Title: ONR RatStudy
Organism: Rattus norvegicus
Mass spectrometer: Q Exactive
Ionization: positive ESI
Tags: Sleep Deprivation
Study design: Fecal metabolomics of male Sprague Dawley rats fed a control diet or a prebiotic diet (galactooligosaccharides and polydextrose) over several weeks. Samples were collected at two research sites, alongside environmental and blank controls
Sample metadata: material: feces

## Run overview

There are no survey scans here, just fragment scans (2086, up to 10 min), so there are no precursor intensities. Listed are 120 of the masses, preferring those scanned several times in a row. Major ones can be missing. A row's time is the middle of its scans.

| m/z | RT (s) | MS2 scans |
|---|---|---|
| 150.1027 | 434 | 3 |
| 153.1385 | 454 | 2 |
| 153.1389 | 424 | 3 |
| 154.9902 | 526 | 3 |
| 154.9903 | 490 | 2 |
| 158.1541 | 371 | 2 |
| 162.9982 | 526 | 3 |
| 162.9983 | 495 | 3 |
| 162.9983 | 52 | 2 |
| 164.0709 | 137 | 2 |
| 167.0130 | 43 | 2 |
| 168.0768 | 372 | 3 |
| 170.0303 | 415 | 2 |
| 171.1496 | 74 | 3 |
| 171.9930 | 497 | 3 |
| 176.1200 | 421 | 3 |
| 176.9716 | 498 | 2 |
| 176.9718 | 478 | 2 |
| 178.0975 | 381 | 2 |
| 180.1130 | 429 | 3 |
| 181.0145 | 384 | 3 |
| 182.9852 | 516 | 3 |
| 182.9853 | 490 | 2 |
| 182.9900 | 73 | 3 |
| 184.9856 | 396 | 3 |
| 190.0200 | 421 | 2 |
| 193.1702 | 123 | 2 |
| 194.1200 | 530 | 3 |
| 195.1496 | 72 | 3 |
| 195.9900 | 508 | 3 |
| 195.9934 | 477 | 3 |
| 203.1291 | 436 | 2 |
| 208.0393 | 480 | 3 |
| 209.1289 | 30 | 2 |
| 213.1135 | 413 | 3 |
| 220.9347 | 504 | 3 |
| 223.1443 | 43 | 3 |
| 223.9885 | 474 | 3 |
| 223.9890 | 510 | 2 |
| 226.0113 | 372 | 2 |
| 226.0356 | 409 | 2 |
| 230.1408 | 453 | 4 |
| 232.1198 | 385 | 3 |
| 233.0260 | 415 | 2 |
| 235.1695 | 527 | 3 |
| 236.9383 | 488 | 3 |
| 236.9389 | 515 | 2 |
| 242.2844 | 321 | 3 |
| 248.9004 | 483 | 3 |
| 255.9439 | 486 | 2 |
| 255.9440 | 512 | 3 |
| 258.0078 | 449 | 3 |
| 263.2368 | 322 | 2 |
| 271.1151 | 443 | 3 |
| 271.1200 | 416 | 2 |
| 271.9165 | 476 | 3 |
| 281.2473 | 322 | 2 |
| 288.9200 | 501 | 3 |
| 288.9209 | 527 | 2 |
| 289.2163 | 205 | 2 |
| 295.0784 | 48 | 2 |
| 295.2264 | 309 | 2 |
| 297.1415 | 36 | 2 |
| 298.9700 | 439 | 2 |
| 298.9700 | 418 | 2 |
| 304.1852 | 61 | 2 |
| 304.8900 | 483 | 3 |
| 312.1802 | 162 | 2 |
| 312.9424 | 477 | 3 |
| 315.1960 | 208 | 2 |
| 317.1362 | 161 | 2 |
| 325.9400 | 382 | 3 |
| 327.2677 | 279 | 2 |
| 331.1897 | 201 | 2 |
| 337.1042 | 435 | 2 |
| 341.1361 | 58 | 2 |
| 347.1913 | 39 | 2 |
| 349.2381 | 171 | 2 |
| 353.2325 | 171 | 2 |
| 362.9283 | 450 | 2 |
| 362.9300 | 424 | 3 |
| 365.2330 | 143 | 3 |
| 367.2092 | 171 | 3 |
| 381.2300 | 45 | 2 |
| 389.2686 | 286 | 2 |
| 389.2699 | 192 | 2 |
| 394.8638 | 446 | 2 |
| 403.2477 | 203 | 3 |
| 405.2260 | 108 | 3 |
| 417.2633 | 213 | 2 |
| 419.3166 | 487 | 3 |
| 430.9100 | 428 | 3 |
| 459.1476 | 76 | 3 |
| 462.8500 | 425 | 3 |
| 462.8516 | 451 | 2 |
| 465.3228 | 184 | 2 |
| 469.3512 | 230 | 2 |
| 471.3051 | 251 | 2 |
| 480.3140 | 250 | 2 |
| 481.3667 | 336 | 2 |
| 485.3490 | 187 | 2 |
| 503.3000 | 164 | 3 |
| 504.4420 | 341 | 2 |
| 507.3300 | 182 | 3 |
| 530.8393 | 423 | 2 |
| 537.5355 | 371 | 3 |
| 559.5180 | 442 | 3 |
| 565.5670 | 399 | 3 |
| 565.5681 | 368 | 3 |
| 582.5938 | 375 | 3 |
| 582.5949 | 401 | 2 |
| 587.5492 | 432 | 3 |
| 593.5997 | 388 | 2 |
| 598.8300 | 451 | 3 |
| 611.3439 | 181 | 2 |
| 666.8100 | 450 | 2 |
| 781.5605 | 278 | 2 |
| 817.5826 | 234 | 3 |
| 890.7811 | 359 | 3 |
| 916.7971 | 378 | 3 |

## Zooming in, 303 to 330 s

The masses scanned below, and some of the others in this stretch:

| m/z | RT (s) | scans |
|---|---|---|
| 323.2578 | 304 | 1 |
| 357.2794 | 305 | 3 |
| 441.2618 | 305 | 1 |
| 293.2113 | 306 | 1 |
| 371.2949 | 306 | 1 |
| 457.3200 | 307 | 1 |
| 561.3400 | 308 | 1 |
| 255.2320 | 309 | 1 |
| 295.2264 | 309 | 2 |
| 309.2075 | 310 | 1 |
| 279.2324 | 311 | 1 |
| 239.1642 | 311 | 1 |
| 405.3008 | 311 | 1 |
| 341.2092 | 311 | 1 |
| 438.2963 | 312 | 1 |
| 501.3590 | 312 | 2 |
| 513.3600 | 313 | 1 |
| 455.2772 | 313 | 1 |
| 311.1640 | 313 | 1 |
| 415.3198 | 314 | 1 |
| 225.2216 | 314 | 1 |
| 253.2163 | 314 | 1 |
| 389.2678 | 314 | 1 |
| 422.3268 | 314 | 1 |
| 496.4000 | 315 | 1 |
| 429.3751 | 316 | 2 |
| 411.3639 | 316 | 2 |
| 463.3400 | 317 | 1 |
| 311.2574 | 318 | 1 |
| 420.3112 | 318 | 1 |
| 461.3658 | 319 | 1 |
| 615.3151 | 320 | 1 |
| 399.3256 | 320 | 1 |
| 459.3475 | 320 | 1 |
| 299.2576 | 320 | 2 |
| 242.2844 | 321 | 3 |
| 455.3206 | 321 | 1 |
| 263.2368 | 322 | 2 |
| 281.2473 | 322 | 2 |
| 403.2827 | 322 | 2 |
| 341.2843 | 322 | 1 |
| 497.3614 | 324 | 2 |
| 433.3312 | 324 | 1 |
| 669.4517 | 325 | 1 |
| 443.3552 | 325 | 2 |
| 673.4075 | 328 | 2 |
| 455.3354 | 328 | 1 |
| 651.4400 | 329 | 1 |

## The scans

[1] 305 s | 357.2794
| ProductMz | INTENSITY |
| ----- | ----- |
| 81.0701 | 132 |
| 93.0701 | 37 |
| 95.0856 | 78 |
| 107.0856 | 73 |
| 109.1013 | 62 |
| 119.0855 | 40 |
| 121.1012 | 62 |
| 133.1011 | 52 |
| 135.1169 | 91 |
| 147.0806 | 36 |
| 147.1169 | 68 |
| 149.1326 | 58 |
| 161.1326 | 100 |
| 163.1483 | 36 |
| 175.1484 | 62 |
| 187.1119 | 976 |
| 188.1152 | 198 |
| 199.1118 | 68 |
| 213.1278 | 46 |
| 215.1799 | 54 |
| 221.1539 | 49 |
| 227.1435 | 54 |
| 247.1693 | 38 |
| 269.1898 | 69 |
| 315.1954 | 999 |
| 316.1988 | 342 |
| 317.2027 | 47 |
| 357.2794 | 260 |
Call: Ion formula probably C24H37O2+. Much of the strong signal is not assigned to this ion.

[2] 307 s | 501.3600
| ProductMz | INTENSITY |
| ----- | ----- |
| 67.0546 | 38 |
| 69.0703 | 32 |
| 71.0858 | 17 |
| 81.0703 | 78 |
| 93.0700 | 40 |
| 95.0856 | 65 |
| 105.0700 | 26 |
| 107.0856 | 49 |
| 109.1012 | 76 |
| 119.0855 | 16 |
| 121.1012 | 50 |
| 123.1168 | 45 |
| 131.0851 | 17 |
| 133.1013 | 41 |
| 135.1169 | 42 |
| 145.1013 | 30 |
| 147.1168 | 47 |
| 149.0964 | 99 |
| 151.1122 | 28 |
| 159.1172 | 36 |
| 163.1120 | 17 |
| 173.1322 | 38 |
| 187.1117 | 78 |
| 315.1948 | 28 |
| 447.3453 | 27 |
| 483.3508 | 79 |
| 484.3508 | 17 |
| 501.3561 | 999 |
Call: Ion formula probably C31H49O5+. This scan alone may not settle the call. (p = 0.59).
Annotated peaks:
501.3561 precursor
447.3453 C28H47O4+ (C3H2O lost)
315.1948 C20H27O3+ (C11H22O2 lost)
187.1117 C13H15O+
173.1322 C13H17+
163.1120 C11H15O+
159.1172 C12H15+
151.1122 C10H15O+
149.0964 C10H13O+
147.1168 C11H15+
145.1013 C11H13+
135.1169 C10H15+
133.1013 C10H13+
131.0851 C10H11+
123.1168 C9H15+
121.1012 C9H13+
119.0855 C9H11+
109.1012 C8H13+
107.0856 C8H11+
105.0700 C8H9+
95.0856 C7H11+
93.0700 C7H9+
81.0703 C6H9+
71.0858 C5H11+
69.0703 C5H9+
67.0546 C5H7+

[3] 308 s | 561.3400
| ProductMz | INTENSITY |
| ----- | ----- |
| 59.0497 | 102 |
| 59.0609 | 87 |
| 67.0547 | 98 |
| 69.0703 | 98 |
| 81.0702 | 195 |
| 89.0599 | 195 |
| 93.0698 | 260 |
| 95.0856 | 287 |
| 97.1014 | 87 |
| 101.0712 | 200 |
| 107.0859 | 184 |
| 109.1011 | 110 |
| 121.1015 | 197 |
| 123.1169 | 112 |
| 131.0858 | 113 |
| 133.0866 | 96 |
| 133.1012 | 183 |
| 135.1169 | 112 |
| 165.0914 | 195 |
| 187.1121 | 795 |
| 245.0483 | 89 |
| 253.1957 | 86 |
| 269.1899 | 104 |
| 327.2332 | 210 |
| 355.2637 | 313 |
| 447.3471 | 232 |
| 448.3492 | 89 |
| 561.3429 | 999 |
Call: Fragments with one fitting formula: 135.1169 C10H15+, 133.1012 C10H13+, 133.0866 C6H13O3+, 131.0858 C10H11+, 123.1169 C9H15+, 121.1015 C9H13+, 109.1011 C8H13+, 107.0859 C8H11+, 101.0712 C4H9N2O+, 97.1014 C7H13+, 95.0856 C7H11+, 93.0698 C7H9+, 89.0599 C4H9O2+, 81.0702 C6H9+, 69.0703 C5H9+, 67.0547 C5H7+, 59.0609 C2H7N2+, 59.0497 C3H7O+. Possible markers: 89.0599 (polyethylene glycol unit). Candidate ion formulas, none certain: C32H49O8+, score 0.16; C30H50NaO8+, score 0.09. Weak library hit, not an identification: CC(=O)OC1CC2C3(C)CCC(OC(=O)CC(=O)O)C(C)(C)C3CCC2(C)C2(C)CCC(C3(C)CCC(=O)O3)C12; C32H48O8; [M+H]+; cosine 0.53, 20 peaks.

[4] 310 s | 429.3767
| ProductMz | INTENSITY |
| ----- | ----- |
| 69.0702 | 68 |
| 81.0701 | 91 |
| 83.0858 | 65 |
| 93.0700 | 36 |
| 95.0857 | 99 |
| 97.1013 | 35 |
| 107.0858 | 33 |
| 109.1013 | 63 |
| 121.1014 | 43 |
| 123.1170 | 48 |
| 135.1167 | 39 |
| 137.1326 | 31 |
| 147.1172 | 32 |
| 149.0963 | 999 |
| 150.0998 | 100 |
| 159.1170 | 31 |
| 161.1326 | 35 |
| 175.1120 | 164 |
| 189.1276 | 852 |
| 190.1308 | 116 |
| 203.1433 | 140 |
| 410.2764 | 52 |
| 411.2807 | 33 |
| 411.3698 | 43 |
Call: Fragments with one fitting formula: 109.1013 C8H13+, 95.0857 C7H11+, 83.0858 C6H11+, 81.0701 C6H9+, 69.0702 C5H9+.

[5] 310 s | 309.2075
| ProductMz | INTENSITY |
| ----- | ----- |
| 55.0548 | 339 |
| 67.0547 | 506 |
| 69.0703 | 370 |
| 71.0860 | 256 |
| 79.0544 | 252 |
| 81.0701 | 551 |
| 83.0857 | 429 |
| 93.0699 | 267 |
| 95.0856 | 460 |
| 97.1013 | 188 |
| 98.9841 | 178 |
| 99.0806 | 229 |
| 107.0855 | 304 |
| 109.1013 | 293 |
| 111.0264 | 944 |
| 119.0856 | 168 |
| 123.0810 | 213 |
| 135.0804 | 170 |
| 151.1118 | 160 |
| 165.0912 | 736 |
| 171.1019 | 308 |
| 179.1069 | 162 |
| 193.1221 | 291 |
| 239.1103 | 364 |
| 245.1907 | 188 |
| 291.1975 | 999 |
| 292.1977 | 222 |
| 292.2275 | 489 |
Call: Ion formula C18H29O4+; adduct and structure open. This ion alone may not settle the call. (p = 0.91).
Annotated peaks:
291.1975 C18H27O3+ (H2O lost)
245.1907 C17H25O+ (CH2O2 + H2O lost)
193.1221 C12H17O2+ (C6H12O2 lost)
179.1069 C11H15O2+ (C7H14O2 lost)
171.1019 C9H15O3+ (C9H14O lost)
165.0912 C10H13O2+ (C8H16O2 lost)
151.1118 C10H15O+ (C8H14O3 lost)
135.0804 C9H11O+ (C9H18O3 lost)
123.0810 C8H11O+ (C10H18O3 lost)
119.0856 C9H11+ (C9H18O4 lost)
109.1013 C8H13+
107.0855 C8H11+
99.0806 C6H11O+
97.1013 C7H13+
95.0856 C7H11+
93.0699 C7H9+
83.0857 C6H11+
81.0701 C6H9+
79.0544 C6H7+
71.0860 C5H11+
69.0703 C5H9+
67.0547 C5H7+
55.0548 C4H7+

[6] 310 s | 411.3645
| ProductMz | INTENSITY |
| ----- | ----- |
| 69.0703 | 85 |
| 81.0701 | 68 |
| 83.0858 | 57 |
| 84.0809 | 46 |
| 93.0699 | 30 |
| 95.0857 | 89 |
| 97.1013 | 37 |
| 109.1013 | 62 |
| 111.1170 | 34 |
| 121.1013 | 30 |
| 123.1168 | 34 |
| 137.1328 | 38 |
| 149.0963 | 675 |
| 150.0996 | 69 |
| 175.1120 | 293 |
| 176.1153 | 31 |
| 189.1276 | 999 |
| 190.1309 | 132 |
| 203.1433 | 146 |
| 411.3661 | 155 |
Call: [M+H]+ of C29H46O; a weak lead is CC(C)=CCCC(C)CCCC(C)=CCCC1(C)CCc2cc(C)c(C)c(C)c2O1 or something close to it. (p = 0.51). Likely class: Prenol lipids.
Chance of each structure:
9% CC(C)=CCCC(C)CCCC(C)=CCCC1(C)CCc2cc(C)c(C)c(C)c2O1 as [M+H]+
6% CC(C)=CCCC(C)CCCC(C)CCCC1(C)CCc2c(C)c(O)c(C)c(C)c2O1 as [M+H-H2O]+
3% CC(C)=CCCC(C)CCCC(C)=CCCC1(C)CCc2c(C)cc(C)c(C)c2O1 as [M+H]+ (in silico)
82% not listed
Annotated peaks:
411.3661 precursor
203.1433 C14H19O+
189.1276 C13H17O+
175.1120 C12H15O+
149.0963 C10H13O+
109.1013 C8H13+
95.0857 C7H11+
83.0858 C6H11+
81.0701 C6H9+
69.0703 C5H9+

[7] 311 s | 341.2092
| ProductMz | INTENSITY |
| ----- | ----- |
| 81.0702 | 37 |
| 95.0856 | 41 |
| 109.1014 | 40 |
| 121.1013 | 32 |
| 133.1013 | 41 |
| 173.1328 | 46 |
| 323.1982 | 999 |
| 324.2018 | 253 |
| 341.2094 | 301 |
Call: Ion C20H30NaO3+, likely [M+Na]+ of C20H30O3; structure open. (p = 0.87).
Chance of each structure for C20H30O3 [M+Na]+:
6% 12-Hydroxyabietic acid, CC(C)C1=CC2=CCC3C(C)(C(=O)O)CCCC3(C)C2CC1O
6% (Ent-7alpha)-7-Hydroxy-8(14),15-pimaradien-19-oic acid, C=CC1(C)C=C2C(O)CC3C(C)(C(=O)O)CCCC3(C)C2CC1
88% not listed
Annotated peaks:
341.2094 precursor
323.1982 C20H28NaO2+ (H2O lost)
173.1328 C13H17+ (C7H13NaO3 lost)
133.1013 C10H13+
95.0856 C7H11+

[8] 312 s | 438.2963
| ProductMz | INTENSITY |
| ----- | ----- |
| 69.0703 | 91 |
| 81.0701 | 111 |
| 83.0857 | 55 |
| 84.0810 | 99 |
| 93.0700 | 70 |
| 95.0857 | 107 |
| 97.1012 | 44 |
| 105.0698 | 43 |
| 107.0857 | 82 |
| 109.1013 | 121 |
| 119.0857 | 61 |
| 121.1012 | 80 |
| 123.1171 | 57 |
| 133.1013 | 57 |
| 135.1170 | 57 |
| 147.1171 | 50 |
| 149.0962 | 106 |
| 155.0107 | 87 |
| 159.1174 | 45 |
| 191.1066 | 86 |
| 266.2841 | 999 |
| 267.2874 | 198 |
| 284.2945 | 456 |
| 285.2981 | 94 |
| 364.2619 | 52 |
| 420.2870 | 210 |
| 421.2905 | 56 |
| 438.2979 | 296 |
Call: [M+H]+ of LPE O-16:1, C21H44NO6P. (p = 0.90).
Annotated peaks:
438.2979 precursor
420.2870 C21H43NO5P+ (H2O lost)
364.2619 C18H39NO4P+ (C3H6O2 lost)
284.2945 C18H38NO+ (C3H7O5P lost)
266.2841 C18H36N+ (C3H9O6P lost)
191.1066 C12H15O2+
159.1174 C12H15+
155.0107 C3H8O5P+
149.0962 C10H13O+
147.1171 C11H15+
135.1170 C10H15+
133.1013 C10H13+
123.1171 C9H15+
121.1012 C9H13+
119.0857 C9H11+
109.1013 C8H13+
107.0857 C8H11+
105.0698 C8H9+
97.1012 C7H13+
95.0857 C7H11+
93.0700 C7H9+
84.0810 C5H10N+
83.0857 C6H11+
81.0701 C6H9+
69.0703 C5H9+

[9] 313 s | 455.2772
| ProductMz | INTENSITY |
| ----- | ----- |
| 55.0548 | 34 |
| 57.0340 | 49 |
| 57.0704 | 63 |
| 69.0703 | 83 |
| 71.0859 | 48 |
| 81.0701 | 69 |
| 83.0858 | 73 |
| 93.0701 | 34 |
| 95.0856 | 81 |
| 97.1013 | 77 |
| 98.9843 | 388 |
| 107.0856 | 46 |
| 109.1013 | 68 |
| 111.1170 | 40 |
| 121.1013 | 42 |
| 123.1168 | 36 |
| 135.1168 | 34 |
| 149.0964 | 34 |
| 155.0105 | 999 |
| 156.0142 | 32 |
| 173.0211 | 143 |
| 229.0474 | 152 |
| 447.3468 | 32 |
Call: Ion C21H44O8P+, likely [M+H]+ of C21H43O8P; structure open. (p = 0.95). Likely class: Glycerophospholipids.
Annotated peaks:
229.0474 C6H14O7P+
173.0211 C3H10O6P+
155.0105 C3H8O5P+
121.1013 C9H13+
109.1013 C8H13+
107.0856 C8H11+
98.9843 H4O4P+
97.1013 C7H13+
95.0856 C7H11+
83.0858 C6H11+
81.0701 C6H9+
71.0859 C5H11+
69.0703 C5H9+
57.0704 C4H9+
57.0340 C3H5O+

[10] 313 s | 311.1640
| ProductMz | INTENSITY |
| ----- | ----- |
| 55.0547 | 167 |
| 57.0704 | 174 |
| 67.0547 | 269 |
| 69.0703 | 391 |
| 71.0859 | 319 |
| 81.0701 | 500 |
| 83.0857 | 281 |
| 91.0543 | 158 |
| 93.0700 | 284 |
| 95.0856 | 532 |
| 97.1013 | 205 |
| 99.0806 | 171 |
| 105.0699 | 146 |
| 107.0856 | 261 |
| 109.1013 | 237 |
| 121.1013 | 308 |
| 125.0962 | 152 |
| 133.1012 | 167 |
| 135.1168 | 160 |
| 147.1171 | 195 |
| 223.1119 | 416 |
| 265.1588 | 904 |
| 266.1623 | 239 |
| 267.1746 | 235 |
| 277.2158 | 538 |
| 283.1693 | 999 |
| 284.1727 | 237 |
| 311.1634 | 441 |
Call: Ion formula C20H23O3+; adduct and structure open. (p = 0.99).
Annotated peaks:
311.1634 precursor
283.1693 C19H23O2+ (CO lost)
267.1746 C19H23O+ (CO2 lost)
265.1588 C19H21O+ (CH2O2 lost)
223.1119 C16H15O+ (C4H8O2 lost)
147.1171 C11H15+ (C9H8O3 lost)
135.1168 C10H15+ (C10H8O3 lost)
133.1012 C10H13+ (C10H10O3 lost)
125.0962 C8H13O+ (C12H10O2 lost)
121.1013 C9H13+ (C11H10O3 lost)
109.1013 C8H13+
107.0856 C8H11+
105.0699 C8H9+
99.0806 C6H11O+
97.1013 C7H13+
95.0856 C7H11+
93.0700 C7H9+
91.0543 C7H7+
83.0857 C6H11+
81.0701 C6H9+
71.0859 C5H11+
69.0703 C5H9+
67.0547 C5H7+
57.0704 C4H9+
55.0547 C4H7+

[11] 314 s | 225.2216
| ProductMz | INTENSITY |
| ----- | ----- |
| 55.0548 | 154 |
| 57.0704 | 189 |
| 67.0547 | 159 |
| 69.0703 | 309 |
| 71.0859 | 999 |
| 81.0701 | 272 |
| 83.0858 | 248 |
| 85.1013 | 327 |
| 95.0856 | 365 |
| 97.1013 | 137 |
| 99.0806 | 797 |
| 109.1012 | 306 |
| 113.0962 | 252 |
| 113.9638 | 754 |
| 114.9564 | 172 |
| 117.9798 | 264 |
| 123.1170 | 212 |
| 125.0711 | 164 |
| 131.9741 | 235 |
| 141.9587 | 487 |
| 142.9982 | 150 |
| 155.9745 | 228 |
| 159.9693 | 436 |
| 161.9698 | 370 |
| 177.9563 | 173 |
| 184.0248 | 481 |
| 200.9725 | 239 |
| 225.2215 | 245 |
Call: Ion formula C15H29O+; adduct and structure open. (p = 0.96).
Chance of each structure for C15H28O [M+H]+:
7% Pentadec-8-en-2-one, CCCCCCC=CCCCCCC(C)=O
5% pentadec-9-en-2-one, CCCCCC=CCCCCCCC(C)=O
5% Cyclopentadecanone, O=C1CCCCCCCCCCCCCC1
83% not listed
Annotated peaks:
225.2215 precursor
123.1170 C9H15+ (C6H14O lost)
113.0962 C7H13O+ (C8H16 lost)
109.1012 C8H13+ (C7H16O lost)
99.0806 C6H11O+ (C9H18 lost)
97.1013 C7H13+ (C8H16O lost)
95.0856 C7H11+ (C8H18O lost)
85.1013 C6H13+ (C9H16O lost)
83.0858 C6H11+ (C9H18O lost)
81.0701 C6H9+ (C9H20O lost)
71.0859 C5H11+ (C10H18O lost)
69.0703 C5H9+ (C10H20O lost)
67.0547 C5H7+ (C10H22O lost)
57.0704 C4H9+ (C11H20O lost)
55.0548 C4H7+ (C11H22O lost)

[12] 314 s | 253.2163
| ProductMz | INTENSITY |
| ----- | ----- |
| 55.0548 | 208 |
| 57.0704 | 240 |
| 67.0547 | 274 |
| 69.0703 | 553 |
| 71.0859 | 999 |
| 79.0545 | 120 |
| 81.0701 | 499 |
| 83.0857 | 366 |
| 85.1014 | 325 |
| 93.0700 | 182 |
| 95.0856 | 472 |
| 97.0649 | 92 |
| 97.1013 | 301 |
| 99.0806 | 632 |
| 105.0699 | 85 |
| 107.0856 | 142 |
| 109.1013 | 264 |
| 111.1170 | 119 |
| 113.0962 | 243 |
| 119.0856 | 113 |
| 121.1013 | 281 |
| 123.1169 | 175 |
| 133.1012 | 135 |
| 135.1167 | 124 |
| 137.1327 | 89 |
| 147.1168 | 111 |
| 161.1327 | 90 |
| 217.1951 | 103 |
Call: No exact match. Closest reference: FA 18:2;O ([M+H-H2O]+ 279.2319), shifted by -26.0157 (-C2H2). (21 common, 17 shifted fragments) That gives C16H29O2+. The formula is firmer than the structure.
Annotated peaks:
217.1951 C16H25+ (2 H2O lost)
137.1327 C10H17+ (C6H12O2 lost)
135.1167 C10H15+ (C6H14O2 lost)
133.1012 C10H13+
123.1169 C9H15+ (C7H14O2 lost)
121.1013 C9H13+ (C7H16O2 lost)
119.0856 C9H11+
113.0962 C7H13O+ (C9H16O lost)
111.1170 C8H15+ (C8H14O2 lost)
109.1013 C8H13+ (C8H16O2 lost)
107.0856 C8H11+ (C8H18O2 lost)
105.0699 C8H9+
99.0806 C6H11O+ (C10H18O lost)
97.1013 C7H13+ (C9H16O2 lost)
97.0649 C6H9O+ (C10H20O lost)
95.0856 C7H11+ (C9H18O2 lost)
93.0700 C7H9+ (C9H20O2 lost)
85.1014 C6H13+ (C10H16O2 lost)
83.0857 C6H11+ (C10H18O2 lost)
81.0701 C6H9+ (C10H20O2 lost)
79.0545 C6H7+ (C10H22O2 lost)
71.0859 C5H11+ (C11H18O2 lost)
69.0703 C5H9+ (C11H20O2 lost)
67.0547 C5H7+ (C11H22O2 lost)
57.0704 C4H9+ (C12H20O2 lost)
55.0548 C4H7+ (C12H22O2 lost)

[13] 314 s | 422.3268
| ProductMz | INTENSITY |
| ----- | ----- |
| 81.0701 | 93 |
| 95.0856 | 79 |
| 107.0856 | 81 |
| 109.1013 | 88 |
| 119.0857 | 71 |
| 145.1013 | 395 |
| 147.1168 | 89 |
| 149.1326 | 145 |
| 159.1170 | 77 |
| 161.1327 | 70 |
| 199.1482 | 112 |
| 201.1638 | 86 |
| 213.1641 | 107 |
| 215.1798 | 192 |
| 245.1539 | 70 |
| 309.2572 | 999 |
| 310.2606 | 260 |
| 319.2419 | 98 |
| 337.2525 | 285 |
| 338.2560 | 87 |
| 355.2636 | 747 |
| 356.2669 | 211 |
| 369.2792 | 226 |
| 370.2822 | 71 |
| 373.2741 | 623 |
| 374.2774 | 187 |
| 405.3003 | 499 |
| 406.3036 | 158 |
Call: Ion formula C25H44NO4+; adduct and structure open. (p = 1.00).
Annotated peaks:
405.3003 C25H41O4+ (NH3 lost)
373.2741 C24H37O3+
369.2792 C25H37O2+ (2 H2O + NH3 lost)
355.2636 C24H35O2+
337.2525 C24H33O+
319.2419 C24H31+
309.2572 C23H33+
215.1798 C16H23+
213.1641 C16H21+
201.1638 C15H21+
199.1482 C15H19+
161.1327 C12H17+
159.1170 C12H15+
149.1326 C11H17+
147.1168 C11H15+
145.1013 C11H13+
119.0857 C9H11+
109.1013 C8H13+
107.0856 C8H11+
95.0856 C7H11+
81.0701 C6H9+

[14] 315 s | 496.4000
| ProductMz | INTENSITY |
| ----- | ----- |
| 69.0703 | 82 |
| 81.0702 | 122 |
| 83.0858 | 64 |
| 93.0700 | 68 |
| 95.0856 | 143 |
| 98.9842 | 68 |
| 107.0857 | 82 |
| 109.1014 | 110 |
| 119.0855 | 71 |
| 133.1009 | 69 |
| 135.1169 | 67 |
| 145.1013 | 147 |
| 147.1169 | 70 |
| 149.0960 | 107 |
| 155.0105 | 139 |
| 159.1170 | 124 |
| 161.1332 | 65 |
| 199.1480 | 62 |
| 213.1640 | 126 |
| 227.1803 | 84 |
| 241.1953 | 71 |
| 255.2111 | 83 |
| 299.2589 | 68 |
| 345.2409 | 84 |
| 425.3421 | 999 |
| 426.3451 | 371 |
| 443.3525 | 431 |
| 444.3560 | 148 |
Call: Ion C29H54NO5+, likely [M+NH4]+ of C29H50O5; structure open. (p = 0.96). Likely class: Steroids and steroid derivatives.
Annotated peaks:
443.3525 C29H47O3+ (2 H2O + NH3 lost)
425.3421 C29H45O2+
299.2589 C18H35O3+ (C11H19NO2 lost)
255.2111 C19H27+
241.1953 C18H25+
227.1803 C17H23+
213.1640 C16H21+
199.1480 C15H19+
161.1332 C12H17+
159.1170 C12H15+
149.0960 C10H13O+
147.1169 C11H15+
145.1013 C11H13+
135.1169 C10H15+
133.1009 C10H13+
119.0855 C9H11+
109.1014 C8H13+
107.0857 C8H11+
95.0856 C7H11+
93.0700 C7H9+
83.0858 C6H11+
81.0702 C6H9+
69.0703 C5H9+

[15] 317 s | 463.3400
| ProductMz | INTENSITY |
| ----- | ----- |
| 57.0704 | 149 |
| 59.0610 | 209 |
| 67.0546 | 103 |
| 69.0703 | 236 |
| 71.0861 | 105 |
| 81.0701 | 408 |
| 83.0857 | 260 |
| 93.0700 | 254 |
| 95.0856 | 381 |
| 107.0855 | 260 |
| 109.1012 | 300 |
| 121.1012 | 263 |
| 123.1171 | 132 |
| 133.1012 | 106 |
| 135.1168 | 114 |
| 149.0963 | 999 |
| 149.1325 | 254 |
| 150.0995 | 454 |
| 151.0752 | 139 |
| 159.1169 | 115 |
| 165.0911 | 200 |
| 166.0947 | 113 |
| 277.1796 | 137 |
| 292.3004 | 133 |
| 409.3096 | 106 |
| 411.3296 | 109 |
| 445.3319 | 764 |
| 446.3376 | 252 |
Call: Ion formula probably C28H47O5+. (p = 0.78).
Annotated peaks:
445.3319 C28H45O4+ (H2O lost)
409.3096 C28H41O2+ (3 H2O lost)
277.1796 C17H25O3+ (C11H22O2 lost)
165.0911 C10H13O2+
159.1169 C12H15+
151.0752 C9H11O2+
149.1325 C11H17+
149.0963 C10H13O+
135.1168 C10H15+
133.1012 C10H13+
123.1171 C9H15+
121.1012 C9H13+
109.1012 C8H13+
107.0855 C8H11+
95.0856 C7H11+
93.0700 C7H9+
83.0857 C6H11+
81.0701 C6H9+
71.0861 C5H11+
69.0703 C5H9+
67.0546 C5H7+
57.0704 C4H9+

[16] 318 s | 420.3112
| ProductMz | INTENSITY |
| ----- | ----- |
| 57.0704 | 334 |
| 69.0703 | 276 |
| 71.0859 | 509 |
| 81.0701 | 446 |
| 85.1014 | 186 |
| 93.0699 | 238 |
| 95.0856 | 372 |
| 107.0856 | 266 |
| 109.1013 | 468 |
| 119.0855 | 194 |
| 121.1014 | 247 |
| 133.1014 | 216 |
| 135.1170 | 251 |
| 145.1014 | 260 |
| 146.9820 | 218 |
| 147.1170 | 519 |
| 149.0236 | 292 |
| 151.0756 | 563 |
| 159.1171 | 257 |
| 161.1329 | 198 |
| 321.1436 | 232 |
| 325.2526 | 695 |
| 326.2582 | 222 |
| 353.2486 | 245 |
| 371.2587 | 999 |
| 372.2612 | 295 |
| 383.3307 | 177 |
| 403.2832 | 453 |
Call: Ion formula C25H42NO4+; adduct and structure open. (p = 0.92).
Annotated peaks:
403.2832 C25H39O4+ (NH3 lost)
371.2587 C24H35O3+
353.2486 C24H33O2+
325.2526 C23H33O+
161.1329 C12H17+
159.1171 C12H15+
151.0756 C9H11O2+
149.0236 C8H5O3+
147.1170 C11H15+
145.1014 C11H13+
135.1170 C10H15+
133.1014 C10H13+
121.1014 C9H13+
119.0855 C9H11+
109.1013 C8H13+
107.0856 C8H11+
95.0856 C7H11+
93.0699 C7H9+
85.1014 C6H13+
81.0701 C6H9+
71.0859 C5H11+
69.0703 C5H9+
57.0704 C4H9+

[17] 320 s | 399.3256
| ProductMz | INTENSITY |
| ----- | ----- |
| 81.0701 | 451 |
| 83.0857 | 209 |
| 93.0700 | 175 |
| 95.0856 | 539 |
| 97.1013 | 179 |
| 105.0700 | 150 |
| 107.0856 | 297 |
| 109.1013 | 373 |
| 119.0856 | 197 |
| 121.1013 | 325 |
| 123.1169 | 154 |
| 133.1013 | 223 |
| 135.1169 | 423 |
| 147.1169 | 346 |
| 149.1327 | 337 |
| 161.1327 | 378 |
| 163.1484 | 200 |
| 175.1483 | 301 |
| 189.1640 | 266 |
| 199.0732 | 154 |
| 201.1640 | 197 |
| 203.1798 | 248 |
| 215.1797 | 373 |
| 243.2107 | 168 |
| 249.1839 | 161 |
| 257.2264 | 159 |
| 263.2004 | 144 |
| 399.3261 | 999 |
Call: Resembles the [M+H-2H2O]+ spectrum of ChenoDeoxyCholic acid (CC(CCC(=O)O)C1CCC2C3C(O)CC4CC(O)CCC4(C)C3CCC12C, m/z 357.2788); the precursor differs by +C3H6. (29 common, 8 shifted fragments) That gives C27H43O2+. The link is tentative.
Annotated peaks:
399.3261 precursor
263.2004 C17H27O2+ (C10H16 lost)
257.2264 C19H29+ (C8H14O2 lost)
249.1839 C16H25O2+ (C11H18 lost)
243.2107 C18H27+ (C9H16O2 lost)
215.1797 C16H23+ (C11H20O2 lost)
203.1798 C15H23+ (C12H20O2 lost)
201.1640 C15H21+ (C12H22O2 lost)
189.1640 C14H21+
175.1483 C13H19+
163.1484 C12H19+
161.1327 C12H17+
149.1327 C11H17+
147.1169 C11H15+
135.1169 C10H15+
133.1013 C10H13+
123.1169 C9H15+
121.1013 C9H13+
119.0856 C9H11+
109.1013 C8H13+
107.0856 C8H11+
105.0700 C8H9+
97.1013 C7H13+
95.0856 C7H11+
93.0700 C7H9+
83.0857 C6H11+
81.0701 C6H9+

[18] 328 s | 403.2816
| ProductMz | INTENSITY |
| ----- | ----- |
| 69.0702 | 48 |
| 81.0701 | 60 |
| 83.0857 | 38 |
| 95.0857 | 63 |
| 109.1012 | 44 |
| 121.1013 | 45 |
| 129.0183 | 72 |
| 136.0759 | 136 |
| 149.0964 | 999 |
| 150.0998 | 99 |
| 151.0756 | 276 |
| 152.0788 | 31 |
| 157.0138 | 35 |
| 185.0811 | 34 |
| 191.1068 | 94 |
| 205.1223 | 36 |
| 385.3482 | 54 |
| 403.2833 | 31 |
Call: Ion formula probably C25H39O4+. (p = 0.78).
Annotated peaks:
403.2833 precursor
191.1068 C12H15O2+
151.0756 C9H11O2+
149.0964 C10H13O+
129.0183 C5H5O4+
121.1013 C9H13+
109.1012 C8H13+
95.0857 C7H11+
81.0701 C6H9+
69.0702 C5H9+

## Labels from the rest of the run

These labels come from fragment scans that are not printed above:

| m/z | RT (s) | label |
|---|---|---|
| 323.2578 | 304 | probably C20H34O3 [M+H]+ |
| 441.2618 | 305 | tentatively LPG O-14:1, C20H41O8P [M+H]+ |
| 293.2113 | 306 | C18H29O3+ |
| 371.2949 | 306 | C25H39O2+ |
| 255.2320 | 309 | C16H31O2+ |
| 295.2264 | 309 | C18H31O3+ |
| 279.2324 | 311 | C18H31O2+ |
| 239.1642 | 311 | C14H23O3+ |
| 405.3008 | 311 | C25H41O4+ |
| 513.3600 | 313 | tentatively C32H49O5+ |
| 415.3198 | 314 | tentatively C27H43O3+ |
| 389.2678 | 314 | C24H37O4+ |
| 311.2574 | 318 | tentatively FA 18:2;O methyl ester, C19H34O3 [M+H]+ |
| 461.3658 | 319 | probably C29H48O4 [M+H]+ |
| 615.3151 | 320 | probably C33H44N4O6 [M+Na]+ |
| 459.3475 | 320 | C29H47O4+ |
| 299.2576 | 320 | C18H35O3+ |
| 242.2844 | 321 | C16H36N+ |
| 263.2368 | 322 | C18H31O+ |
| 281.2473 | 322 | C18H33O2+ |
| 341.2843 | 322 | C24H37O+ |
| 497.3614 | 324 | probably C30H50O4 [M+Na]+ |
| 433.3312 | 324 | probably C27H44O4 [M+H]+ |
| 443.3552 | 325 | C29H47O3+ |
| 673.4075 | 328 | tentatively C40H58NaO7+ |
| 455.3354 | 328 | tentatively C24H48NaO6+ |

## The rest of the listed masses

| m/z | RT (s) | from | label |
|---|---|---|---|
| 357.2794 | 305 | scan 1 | tentatively C24H37O2+ (the spectrum may be mixed) |
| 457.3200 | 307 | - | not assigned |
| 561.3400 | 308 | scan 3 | not assigned |
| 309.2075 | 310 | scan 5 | probably C18H29O4+ |
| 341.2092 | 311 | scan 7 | probably C20H30O3 [M+Na]+ |
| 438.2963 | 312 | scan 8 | LPE O-16:1, C21H44NO6P [M+H]+ |
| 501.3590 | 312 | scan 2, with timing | tentatively C31H49O5+, though it may just be [M+Na]+ of the molecule that gives 496.4000 (C29H50O5) |
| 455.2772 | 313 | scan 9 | probably C21H43O8P [M+H]+ |
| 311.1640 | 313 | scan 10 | C20H23O3+ |
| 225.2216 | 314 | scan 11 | C15H29O+ |
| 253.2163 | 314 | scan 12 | C16H29O2+ |
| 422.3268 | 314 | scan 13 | C25H44NO4+ |
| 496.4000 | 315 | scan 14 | probably C29H50O5 [M+NH4]+ |
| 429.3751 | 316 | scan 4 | not assigned |
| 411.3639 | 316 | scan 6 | tentatively CC(C)=CCCC(C)CCCC(C)=CCCC1(C)CCc2cc(C)c(C)c(C)c2O1 or an isomer, C29H46O [M+H]+ |
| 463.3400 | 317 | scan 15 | tentatively C28H47O5+ |
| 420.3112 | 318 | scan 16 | C25H42NO4+ |
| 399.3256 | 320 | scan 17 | C27H43O2+ |
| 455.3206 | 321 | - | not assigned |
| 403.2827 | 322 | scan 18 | tentatively C25H39O4+ |
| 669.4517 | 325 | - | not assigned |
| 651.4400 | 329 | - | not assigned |